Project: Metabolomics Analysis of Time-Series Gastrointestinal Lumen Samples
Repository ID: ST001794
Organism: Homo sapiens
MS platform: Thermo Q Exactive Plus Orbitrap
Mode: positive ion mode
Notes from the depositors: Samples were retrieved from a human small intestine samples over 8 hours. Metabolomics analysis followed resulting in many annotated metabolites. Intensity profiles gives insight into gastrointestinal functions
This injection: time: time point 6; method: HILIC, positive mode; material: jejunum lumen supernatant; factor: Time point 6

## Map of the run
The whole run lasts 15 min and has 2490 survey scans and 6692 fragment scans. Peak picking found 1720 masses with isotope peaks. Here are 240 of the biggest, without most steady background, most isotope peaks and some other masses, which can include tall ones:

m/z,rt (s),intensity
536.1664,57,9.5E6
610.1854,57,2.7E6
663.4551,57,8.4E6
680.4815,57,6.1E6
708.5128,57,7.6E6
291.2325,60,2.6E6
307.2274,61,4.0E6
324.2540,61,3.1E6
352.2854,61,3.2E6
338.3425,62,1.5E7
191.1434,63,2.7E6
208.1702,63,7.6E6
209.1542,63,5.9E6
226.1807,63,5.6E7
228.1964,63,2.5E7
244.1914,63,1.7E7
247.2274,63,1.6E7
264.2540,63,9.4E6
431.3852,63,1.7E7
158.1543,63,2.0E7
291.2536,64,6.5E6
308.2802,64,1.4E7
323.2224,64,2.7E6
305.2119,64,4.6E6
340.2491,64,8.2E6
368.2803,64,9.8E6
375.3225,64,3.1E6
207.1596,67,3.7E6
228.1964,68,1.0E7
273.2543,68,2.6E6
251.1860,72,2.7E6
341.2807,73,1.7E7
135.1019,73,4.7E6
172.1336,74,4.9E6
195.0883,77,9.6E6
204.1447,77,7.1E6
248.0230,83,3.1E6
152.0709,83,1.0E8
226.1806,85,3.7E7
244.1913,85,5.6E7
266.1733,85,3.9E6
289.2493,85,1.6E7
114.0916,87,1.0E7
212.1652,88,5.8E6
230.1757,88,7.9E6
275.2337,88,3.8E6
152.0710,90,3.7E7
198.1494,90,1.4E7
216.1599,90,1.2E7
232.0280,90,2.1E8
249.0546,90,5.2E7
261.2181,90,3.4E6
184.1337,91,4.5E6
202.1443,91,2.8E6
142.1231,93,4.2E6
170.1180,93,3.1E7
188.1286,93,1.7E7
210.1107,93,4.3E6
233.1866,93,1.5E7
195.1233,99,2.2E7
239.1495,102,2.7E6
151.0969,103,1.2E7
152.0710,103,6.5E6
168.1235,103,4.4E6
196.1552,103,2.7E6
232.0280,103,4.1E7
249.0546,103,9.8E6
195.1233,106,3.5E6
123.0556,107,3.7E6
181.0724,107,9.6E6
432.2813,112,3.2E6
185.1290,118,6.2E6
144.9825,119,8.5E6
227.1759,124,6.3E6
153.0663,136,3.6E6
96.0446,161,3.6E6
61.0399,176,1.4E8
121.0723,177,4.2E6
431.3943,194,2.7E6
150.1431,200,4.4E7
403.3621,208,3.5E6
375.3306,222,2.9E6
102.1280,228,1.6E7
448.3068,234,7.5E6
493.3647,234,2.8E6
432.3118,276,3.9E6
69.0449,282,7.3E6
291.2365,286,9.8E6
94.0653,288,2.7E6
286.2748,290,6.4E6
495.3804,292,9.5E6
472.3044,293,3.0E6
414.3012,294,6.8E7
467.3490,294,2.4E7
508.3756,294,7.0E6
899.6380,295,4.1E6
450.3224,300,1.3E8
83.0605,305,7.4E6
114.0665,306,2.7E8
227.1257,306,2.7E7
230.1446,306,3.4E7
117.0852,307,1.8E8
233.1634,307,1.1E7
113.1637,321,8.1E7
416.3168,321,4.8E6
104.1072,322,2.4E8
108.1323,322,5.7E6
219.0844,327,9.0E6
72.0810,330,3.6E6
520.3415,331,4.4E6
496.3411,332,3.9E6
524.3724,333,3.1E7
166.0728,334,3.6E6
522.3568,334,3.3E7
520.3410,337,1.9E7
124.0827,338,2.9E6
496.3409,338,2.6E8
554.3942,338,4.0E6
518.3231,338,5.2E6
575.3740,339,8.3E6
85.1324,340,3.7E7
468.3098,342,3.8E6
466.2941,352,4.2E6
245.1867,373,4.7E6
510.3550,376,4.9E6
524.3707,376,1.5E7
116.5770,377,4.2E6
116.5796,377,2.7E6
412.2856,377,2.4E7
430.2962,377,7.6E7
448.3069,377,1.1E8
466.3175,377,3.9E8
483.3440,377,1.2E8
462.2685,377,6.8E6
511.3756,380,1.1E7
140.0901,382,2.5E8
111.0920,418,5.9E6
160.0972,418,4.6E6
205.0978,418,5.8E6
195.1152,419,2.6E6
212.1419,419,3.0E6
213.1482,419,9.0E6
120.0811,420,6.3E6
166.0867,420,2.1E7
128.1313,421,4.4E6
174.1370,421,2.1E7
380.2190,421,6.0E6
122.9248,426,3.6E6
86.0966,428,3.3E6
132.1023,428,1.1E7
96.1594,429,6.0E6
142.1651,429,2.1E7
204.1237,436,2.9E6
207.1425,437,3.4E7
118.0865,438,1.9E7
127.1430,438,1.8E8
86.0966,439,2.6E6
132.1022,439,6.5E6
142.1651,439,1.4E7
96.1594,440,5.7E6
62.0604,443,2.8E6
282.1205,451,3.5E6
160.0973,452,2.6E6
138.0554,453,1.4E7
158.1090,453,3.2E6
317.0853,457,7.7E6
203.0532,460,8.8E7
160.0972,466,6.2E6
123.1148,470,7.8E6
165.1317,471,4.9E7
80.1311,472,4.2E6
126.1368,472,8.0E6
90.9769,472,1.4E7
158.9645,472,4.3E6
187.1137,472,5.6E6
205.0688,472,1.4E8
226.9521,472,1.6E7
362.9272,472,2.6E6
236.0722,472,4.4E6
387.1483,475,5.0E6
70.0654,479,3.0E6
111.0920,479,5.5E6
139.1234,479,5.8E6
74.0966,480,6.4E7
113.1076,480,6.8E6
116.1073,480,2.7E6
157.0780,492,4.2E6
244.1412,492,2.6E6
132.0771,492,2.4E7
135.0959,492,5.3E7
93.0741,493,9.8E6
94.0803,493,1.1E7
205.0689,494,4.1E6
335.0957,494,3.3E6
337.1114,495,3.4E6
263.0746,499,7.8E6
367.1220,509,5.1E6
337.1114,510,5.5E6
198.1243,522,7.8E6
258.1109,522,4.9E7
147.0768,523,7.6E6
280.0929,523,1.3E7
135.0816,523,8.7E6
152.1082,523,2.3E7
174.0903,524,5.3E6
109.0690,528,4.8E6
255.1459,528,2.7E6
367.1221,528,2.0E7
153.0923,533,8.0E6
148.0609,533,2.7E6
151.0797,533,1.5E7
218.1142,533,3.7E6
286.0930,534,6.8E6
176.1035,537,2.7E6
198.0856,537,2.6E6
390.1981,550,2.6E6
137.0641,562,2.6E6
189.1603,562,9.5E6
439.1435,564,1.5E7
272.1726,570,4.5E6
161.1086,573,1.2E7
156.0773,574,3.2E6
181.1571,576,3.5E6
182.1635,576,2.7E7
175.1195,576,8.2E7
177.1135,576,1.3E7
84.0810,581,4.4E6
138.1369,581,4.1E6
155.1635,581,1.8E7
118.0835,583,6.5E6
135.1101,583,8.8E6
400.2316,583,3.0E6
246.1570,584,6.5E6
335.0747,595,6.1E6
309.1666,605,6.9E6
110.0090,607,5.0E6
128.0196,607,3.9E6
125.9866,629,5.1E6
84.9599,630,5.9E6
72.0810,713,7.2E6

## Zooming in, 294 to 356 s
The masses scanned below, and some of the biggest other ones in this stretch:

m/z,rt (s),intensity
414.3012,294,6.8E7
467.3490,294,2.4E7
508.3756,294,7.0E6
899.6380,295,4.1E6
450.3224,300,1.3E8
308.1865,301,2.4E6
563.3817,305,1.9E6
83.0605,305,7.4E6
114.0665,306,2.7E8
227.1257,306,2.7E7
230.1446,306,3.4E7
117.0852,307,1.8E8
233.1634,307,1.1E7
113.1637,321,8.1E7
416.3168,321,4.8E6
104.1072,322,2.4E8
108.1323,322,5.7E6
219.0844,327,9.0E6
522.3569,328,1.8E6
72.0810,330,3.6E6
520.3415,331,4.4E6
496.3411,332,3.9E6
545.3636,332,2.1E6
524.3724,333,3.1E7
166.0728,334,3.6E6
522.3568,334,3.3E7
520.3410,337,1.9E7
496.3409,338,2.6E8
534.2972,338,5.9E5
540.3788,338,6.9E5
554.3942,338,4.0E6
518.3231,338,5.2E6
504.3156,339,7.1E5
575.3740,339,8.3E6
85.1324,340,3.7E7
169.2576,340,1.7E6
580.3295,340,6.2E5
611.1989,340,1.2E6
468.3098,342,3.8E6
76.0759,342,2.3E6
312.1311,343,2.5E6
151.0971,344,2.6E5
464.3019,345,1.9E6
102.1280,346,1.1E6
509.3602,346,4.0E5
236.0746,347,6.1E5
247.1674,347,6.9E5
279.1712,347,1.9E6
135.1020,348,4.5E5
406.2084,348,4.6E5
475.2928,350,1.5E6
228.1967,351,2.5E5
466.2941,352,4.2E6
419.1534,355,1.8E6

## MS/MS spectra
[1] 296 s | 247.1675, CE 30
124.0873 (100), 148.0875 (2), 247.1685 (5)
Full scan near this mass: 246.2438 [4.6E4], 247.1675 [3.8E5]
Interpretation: Best ion formula, uncertain: C12H19N6+. Estimated probability 0.74.
Assigned peaks:
247.1685 = C12H19N6+ precursor
124.0873 = C6H10N3+ (loss of C6H9N3)

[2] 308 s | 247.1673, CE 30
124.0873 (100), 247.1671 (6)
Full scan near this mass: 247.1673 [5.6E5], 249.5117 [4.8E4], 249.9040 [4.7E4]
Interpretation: Best ion formula, uncertain: C12H19N6+. Estimated probability 0.70.
Assigned peaks:
247.1671 = C12H19N6+ precursor
124.0873 = C6H10N3+ (loss of C6H9N3)

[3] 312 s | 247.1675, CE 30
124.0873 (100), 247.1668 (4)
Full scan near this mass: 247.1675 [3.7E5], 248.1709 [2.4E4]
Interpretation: Composition C12H19N6+; not identified further. This scan alone may not settle the call. Estimated probability 0.98.
Assigned peaks:
247.1668 = C12H19N6+ precursor
124.0873 = C6H10N3+ (loss of C6H9N3)

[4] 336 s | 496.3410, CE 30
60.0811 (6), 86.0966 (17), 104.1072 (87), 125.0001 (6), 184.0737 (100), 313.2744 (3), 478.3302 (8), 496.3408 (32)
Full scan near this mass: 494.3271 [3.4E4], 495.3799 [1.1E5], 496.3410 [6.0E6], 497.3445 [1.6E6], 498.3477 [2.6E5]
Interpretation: lysophosphatidylcholine; LPC 16:0; C24H50NO7P; [M+H]+.
Assigned peaks:
496.3408 = C24H51NO7P+ precursor
478.3302 = C24H49NO6P+ (loss of H2O)
184.0737 = C5H15NO4P+
125.0001 = C2H6O4P+
104.1072 = C5H14NO+
86.0966 = C5H12N+
60.0811 = C3H10N+

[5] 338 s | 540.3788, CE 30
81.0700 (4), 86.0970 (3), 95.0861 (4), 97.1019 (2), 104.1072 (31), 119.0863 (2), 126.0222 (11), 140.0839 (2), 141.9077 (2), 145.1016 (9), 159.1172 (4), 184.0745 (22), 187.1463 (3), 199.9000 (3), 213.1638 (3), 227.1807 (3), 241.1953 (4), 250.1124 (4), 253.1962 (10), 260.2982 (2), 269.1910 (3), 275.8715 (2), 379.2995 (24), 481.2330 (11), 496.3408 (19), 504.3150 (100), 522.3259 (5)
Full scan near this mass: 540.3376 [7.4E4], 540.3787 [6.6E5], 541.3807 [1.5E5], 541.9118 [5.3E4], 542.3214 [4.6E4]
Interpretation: Low-mass fragments fit 145.1016 C11H13+, 104.1072 C5H14NO+. Often a marker: 104.1072 (choline); isomers are possible.

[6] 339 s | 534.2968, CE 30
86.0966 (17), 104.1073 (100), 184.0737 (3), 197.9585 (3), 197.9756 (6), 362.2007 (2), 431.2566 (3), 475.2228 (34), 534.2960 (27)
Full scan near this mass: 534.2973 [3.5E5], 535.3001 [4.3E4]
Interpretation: Elutes with scan 4, and the two masses fit one molecule, C24H50NO7P, as [M+H]+ there and [M+K]+ here. Likely the lipid LPC 16:0 (C24H50NO7P, [M+K]+). Estimated probability 0.81.
Assigned peaks:
534.2960 = C24H50KNO7P+ precursor
475.2228 = C21H41KO7P+ (loss of C3H9N)
104.1073 = C5H14NO+
86.0966 = C5H12N+

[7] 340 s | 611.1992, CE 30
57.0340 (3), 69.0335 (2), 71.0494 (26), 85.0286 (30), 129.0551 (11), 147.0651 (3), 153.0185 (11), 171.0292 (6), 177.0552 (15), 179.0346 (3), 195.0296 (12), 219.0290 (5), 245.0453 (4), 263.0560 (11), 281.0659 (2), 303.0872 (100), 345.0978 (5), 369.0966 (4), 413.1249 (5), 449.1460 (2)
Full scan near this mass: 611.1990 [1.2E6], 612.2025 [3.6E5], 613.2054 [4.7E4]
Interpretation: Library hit: Neohesperidin; C28H34O15; [M+H]+; O1c2cc(OC3OC(CO)C(O)C(O)C3OC3OC(C)C(O)C(O)C3O)cc(O)c2C(=O)CC1c1ccc(OC)c(O)c1. Alternative with the same formula: Hesperidin (COc1ccc(C2CC(=O)c3c(O)cc(OC4OC(COC5OC(C)C(O)C(O)C5O)C(O)C(O)C4O)cc3O2)cc1O). Compound class: Flavonoids.
Assigned peaks:
449.1460 = C22H25O10+ (loss of C6H10O5)
413.1249 = C22H21O8+ (loss of C6H14O7)
345.0978 = C18H17O7+
303.0872 = C16H15O6+
281.0659 = C13H13O7+
263.0560 = C13H11O6+
245.0453 = C13H9O5+
219.0290 = C11H7O5+
195.0296 = C9H7O5+
179.0346 = C9H7O4+
177.0552 = C10H9O3+
171.0292 = C7H7O5+
153.0185 = C7H5O4+
147.0651 = C6H11O4+
129.0551 = C6H9O3+
85.0286 = C4H5O2+
71.0494 = C4H7O+
69.0335 = C4H5O+
57.0340 = C3H5O+

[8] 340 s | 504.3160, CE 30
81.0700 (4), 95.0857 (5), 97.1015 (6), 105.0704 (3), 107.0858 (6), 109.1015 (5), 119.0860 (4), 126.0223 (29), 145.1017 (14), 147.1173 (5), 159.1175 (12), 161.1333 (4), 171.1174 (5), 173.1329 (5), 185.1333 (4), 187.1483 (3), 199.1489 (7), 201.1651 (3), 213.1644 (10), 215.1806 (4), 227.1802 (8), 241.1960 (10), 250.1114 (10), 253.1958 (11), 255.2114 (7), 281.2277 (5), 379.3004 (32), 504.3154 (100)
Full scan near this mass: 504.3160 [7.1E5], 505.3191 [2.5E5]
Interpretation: Formula only (level 4): ion C29H46NO4S+; adduct uncertain.
Assigned peaks:
504.3154 = C29H46NO4S+ precursor
379.3004 = C27H39O+ (loss of C2H7NO3S)
281.2277 = C21H29+
255.2114 = C19H27+
253.1958 = C19H25+
250.1114 = C10H20NO4S+
241.1960 = C18H25+
227.1802 = C17H23+
215.1806 = C16H23+
213.1644 = C16H21+
201.1651 = C15H21+
199.1489 = C15H19+
187.1483 = C14H19+
185.1333 = C14H17+
173.1329 = C13H17+
171.1174 = C13H15+
161.1333 = C12H17+
159.1175 = C12H15+
147.1173 = C11H15+
145.1017 = C11H13+
126.0223 = C2H8NO3S+
119.0860 = C9H11+
109.1015 = C8H13+
107.0858 = C8H11+
105.0704 = C8H9+
97.1015 = C7H13+
95.0857 = C7H11+
81.0700 = C6H9+

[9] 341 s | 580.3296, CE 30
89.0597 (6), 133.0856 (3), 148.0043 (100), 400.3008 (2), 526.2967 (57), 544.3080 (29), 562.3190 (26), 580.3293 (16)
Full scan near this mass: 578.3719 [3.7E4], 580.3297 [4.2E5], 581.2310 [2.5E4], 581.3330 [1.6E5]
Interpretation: Likely formula C29H51NO7S ([M+Na]+, ion C29H51NNaO7S+). Estimated probability 0.95. Class: Steroids and steroid derivatives.
Assigned peaks:
580.3293 = C29H51NNaO7S+ precursor
562.3190 = C29H49NNaO6S+ (loss of H2O)

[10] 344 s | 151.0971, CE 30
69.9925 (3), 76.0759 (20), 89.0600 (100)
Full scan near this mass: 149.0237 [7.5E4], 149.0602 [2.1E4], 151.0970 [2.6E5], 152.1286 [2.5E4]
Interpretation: Composition C6H15O4+; not identified further. Estimated probability 1.00.
Candidates for C6H14O4 [M+H]+, with the chance of each:
Triethylene glycol, OCCOCCOCCO, p=0.14
none of these, p=0.86
Assigned peaks:
89.0600 = C4H9O2+ (loss of C2H6O2)

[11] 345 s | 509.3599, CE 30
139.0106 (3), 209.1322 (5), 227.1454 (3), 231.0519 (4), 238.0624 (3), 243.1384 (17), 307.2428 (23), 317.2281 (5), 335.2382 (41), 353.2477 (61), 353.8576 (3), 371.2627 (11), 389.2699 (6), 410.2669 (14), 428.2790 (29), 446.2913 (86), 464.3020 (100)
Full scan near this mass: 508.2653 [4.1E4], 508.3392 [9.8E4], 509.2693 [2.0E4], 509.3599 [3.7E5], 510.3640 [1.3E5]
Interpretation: Likely formula C28H45NO6 ([M+NH4]+, ion C28H49N2O6+). Estimated probability 0.92.
Candidates for C28H45NO6 [M+NH4]+, with the chance of each:
CC(CCC(=O)NCCCC(=O)O)C1CCC2C3C(O)CC4CC(O)CCC4(C)C3CC(=O)C12C (in silico), p=0.19
none of these, p=0.81
Assigned peaks:
464.3020 = C26H42NO6+ (loss of C2H7N)
446.2913 = C26H40NO5+
410.2669 = C23H38O6+•
389.2699 = C24H37O4+ (loss of C4H12N2O2)
243.1384 = C16H19O2+
209.1322 = C16H17+

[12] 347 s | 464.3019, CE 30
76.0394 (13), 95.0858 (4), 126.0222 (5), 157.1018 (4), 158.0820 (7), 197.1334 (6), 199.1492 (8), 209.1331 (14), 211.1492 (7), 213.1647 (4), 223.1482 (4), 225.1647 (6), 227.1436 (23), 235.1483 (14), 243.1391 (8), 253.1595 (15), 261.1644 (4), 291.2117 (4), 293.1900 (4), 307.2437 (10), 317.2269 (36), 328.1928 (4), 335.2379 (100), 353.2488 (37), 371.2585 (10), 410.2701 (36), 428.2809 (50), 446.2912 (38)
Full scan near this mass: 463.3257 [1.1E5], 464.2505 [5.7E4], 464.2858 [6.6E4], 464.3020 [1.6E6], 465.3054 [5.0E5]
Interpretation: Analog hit: glycocholic acid | CC(CCC(=O)NCC(=O)O)C1CCC2C3C(O)CC4CC(O)CCC4(C)C3CC(O)C12C | [M+H]+ | delta -2.0157 | -H2. Ion C26H42NO6+, neutral C26H41NO6. The scaffold is a hypothesis.
Assigned peaks:
446.2912 = C26H40NO5+ (loss of H2O)
428.2809 = C26H38NO4+ (loss of 2 H2O)
410.2701 = C26H36NO3+ (loss of 3 H2O)
353.2488 = C24H33O2+
335.2379 = C24H31O+
317.2269 = C24H29+
307.2437 = C23H31+
253.1595 = C18H21O+
235.1483 = C18H19+
227.1436 = C16H19O+
225.1647 = C17H21+
223.1482 = C17H19+
213.1647 = C16H21+
211.1492 = C16H19+
209.1331 = C16H17+
199.1492 = C15H19+
197.1334 = C15H17+
158.0820 = C7H12NO3+
157.1018 = C12H13+
76.0394 = C2H6NO2+

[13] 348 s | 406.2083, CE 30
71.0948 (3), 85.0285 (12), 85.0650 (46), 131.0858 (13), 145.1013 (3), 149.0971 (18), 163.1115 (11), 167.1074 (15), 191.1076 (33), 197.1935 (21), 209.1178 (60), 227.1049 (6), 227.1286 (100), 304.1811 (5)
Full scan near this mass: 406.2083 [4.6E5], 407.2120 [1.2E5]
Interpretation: [M+NH4]+, C18H28O9, O=C(O)CC1CCC(=O)C1CC=CCCOC1OC(CO)C(O)C(O)C1O, 12:4+3O fatty acyl hexoside [level 2] Stereochemistry is not determined. Compound class: Fatty Acyls.
Assigned peaks:
227.1286 = C12H19O4+ (loss of C6H13NO5)
209.1178 = C12H17O3+ (loss of C6H15NO6)
191.1076 = C12H15O2+
167.1074 = C10H15O2+
163.1115 = C11H15O+
149.0971 = C10H13O+
145.1013 = C11H13+
131.0858 = C10H11+
85.0650 = C5H9O+
85.0285 = C4H5O2+

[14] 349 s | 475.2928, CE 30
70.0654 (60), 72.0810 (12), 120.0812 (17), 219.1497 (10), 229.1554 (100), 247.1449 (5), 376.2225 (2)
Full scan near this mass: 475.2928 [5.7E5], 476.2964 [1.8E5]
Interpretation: Composition C25H39N4O5+; not identified further. Estimated probability 1.00. Class: Polypeptides.
Assigned peaks:
247.1449 = C14H19N2O2+
229.1554 = C11H21N2O3+
219.1497 = C13H19N2O+
120.0812 = C8H10N+
72.0810 = C4H10N+
70.0654 = C4H8N+

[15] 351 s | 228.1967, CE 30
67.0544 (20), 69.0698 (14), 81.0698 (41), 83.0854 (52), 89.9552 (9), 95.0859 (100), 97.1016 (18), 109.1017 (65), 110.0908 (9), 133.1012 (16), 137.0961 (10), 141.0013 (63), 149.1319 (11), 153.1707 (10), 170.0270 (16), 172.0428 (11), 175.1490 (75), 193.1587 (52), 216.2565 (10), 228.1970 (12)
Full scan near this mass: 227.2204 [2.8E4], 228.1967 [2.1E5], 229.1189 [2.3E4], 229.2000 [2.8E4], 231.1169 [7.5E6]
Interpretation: Composition C13H26NO2+; not identified further. Estimated probability 1.00.
Assigned peaks:
228.1970 = C13H26NO2+ precursor
193.1587 = C13H21O+ (loss of H2O + NH3)
175.1490 = C13H19+ (loss of 2 H2O + NH3)
149.1319 = C11H17+
133.1012 = C10H13+
109.1017 = C8H13+ (loss of C5H13NO2)
97.1016 = C7H13+ (loss of C6H13NO2)
95.0859 = C7H11+ (loss of C6H15NO2)
83.0854 = C6H11+ (loss of C7H15NO2)
81.0698 = C6H9+ (loss of C7H17NO2)
69.0698 = C5H9+ (loss of C8H17NO2)
67.0544 = C5H7+ (loss of C8H19NO2)

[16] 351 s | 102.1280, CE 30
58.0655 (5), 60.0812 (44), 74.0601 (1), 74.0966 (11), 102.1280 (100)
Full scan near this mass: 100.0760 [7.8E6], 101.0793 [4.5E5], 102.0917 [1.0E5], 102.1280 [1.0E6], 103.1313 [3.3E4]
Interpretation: Composition C6H16N+; not identified further. Estimated probability 1.00. Class: Organonitrogen compounds.
Assigned peaks:
102.1280 = C6H16N+ precursor
74.0966 = C4H12N+ (loss of C2H4)
60.0812 = C3H10N+ (loss of C3H6)
58.0655 = C3H8N+ (loss of C3H8)

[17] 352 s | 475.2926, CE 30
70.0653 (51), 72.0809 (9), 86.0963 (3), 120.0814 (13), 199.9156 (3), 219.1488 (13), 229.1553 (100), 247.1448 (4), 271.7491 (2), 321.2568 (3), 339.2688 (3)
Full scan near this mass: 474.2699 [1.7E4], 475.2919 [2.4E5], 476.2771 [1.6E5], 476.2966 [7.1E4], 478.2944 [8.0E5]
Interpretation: Likely formula C25H38N4O5 ([M+H]+, ion C25H39N4O5+). Estimated probability 0.99. Class: Polypeptides.
Candidates for C25H38N4O5 [M+H]+, with the chance of each:
CCC(C)C(NC(=O)C1CCCN1C(=O)C(Cc1ccccc1)NC(=O)C(N)C(C)C)C(=O)O (in silico), p=0.08
CC(C)CC(NC(=O)C1CCCN1C(=O)C(Cc1ccccc1)NC(=O)C(N)C(C)C)C(=O)O (in silico), p=0.07
none of these, p=0.85
Assigned peaks:
229.1553 = C11H21N2O3+
219.1488 = C13H19N2O+
120.0814 = C8H10N+
72.0809 = C4H10N+
70.0653 = C4H8N+

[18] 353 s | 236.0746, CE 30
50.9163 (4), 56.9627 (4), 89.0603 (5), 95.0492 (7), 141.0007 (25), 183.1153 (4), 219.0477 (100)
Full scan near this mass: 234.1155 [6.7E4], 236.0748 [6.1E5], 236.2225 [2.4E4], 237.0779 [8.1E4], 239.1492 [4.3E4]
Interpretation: Best structure, with high confidence: Diphenylsulfone, O=S(=O)(c1ccccc1)c1ccccc1 (C12H10O2S, [M+NH4]+). Estimated probability 0.95. Class: Benzene and substituted derivatives.
Candidates for C12H10O2S [M+NH4]+, with the chance of each:
Diphenylsulfone, O=S(=O)(c1ccccc1)c1ccccc1, p=0.95
none of these, p=0.05
Assigned peaks:
219.0477 = C12H11O2S+ (loss of NH3)
141.0007 = C6H5O2S+ from *S(=O)(=O)c1ccccc1
95.0492 = C6H7O+ (loss of C6H7NOS)

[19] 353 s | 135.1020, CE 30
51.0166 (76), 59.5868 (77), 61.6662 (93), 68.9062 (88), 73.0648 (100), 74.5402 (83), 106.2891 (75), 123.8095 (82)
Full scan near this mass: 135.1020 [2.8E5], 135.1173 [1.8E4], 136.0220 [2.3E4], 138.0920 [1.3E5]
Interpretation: Likely formula C6H14O3 ([M+H]+, ion C6H15O3+). Much of the strong signal is not assigned to this ion.

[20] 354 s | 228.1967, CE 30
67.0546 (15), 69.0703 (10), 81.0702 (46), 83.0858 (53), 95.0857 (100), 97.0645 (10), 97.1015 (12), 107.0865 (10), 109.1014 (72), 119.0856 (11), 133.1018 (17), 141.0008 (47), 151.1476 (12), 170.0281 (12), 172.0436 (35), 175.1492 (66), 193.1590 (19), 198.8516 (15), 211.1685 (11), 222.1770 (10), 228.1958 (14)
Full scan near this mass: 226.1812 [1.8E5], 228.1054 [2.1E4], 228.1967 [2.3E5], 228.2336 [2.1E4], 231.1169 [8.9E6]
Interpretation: Composition C13H26NO2+; not identified further. Estimated probability 1.00. Class: Fatty Acyls.
Assigned peaks:
228.1958 = C13H26NO2+ precursor
193.1590 = C13H21O+ (loss of H2O + NH3)
175.1492 = C13H19+ (loss of 2 H2O + NH3)
151.1476 = C11H19+ (loss of C2H7NO2)
133.1018 = C10H13+
119.0856 = C9H11+
109.1014 = C8H13+ (loss of C5H13NO2)
107.0865 = C8H11+
97.1015 = C7H13+ (loss of C6H13NO2)
97.0645 = C6H9O+ (loss of C7H17NO)
95.0857 = C7H11+ (loss of C6H15NO2)
83.0858 = C6H11+ (loss of C7H15NO2)
81.0702 = C6H9+ (loss of C7H17NO2)
69.0703 = C5H9+ (loss of C8H17NO2)
67.0546 = C5H7+ (loss of C8H19NO2)

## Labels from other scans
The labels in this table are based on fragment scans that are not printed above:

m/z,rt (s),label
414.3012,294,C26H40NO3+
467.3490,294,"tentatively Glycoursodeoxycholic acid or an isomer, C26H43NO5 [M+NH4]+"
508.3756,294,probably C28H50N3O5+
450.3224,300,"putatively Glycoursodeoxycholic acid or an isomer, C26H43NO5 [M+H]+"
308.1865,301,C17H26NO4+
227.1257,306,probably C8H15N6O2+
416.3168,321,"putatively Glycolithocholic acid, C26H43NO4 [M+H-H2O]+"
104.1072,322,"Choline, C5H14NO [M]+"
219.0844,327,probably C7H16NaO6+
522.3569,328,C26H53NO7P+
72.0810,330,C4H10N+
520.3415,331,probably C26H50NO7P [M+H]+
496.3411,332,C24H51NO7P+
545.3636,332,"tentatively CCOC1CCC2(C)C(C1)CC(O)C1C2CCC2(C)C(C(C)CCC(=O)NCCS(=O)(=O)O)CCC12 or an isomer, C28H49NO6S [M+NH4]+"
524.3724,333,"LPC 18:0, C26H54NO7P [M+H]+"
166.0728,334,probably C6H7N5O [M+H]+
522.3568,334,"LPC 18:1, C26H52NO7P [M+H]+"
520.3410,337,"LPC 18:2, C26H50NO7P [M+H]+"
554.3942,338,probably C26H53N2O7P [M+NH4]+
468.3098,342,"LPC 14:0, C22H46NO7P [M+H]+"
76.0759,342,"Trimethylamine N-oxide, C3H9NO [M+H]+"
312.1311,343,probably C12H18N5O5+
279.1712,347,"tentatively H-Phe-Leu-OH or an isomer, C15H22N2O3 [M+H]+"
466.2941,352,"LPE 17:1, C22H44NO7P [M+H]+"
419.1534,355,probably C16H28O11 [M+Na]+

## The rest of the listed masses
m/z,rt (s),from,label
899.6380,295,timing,probably [2M+H]+ of the molecule that gives 467.3490 (tentatively Glycoursodeoxycholic acid or an isomer)
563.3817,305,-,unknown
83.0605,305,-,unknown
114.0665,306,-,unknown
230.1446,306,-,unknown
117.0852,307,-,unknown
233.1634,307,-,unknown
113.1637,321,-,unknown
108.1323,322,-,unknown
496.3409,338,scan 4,"LPC 16:0, C24H50NO7P [M+H]+"
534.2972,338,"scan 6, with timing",probably [M+K]+ of the molecule that gives 496.3409 (LPC 16:0)
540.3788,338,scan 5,unknown
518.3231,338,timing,probably [M+Na]+ of the molecule that gives 496.3409 (LPC 16:0)
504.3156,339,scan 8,C29H46NO4S+
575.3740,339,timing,probably [M+NH4]+ of the molecule that gives 580.3295 (C29H51NO7S)
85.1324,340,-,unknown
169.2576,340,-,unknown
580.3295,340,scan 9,probably C29H51NO7S [M+Na]+
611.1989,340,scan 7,"putatively Neohesperidin or an isomer, C28H34O15 [M+H]+"
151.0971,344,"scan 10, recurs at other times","C6H15O4+ (perhaps background, or a peak's tail)"
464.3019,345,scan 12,probably C26H41NO6 [M+H]+
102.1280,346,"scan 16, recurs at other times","C6H16N+ (perhaps background, or a peak's tail)"
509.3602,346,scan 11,probably C28H45NO6 [M+NH4]+
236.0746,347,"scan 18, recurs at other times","Diphenylsulfone, C12H10O2S [M+NH4]+, usually a lab contaminant (perhaps background, or a peak's tail)"
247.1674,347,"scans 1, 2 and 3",tentatively C12H19N6+
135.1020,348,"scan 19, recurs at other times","probably C6H14O3 [M+H]+ (the spectrum may be mixed) (perhaps background, or a peak's tail)"
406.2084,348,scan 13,"putatively 12:4+3O fatty acyl hexoside or an isomer, C18H28O9 [M+NH4]+"
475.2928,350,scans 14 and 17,probably C25H38N4O5 [M+H]+
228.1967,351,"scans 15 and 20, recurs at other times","C13H26NO2+ (perhaps background, or a peak's tail)"

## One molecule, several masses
- At 294 s, 2 masses probably come from one molecule, tentatively Glycoursodeoxycholic acid or an isomer (C26H43NO5): 467.3490 [M+NH4]+ and 899.6380 [2M+H]+.
- At 338 s, 3 masses probably come from one molecule, LPC 16:0 (C24H50NO7P): 496.3409 [M+H]+, 518.3231 [M+Na]+ and 534.2972 [M+K]+.
- At 340 s, 2 masses probably come from one molecule, C29H51NO7S: 580.3295 [M+Na]+ and 575.3740 [M+NH4]+.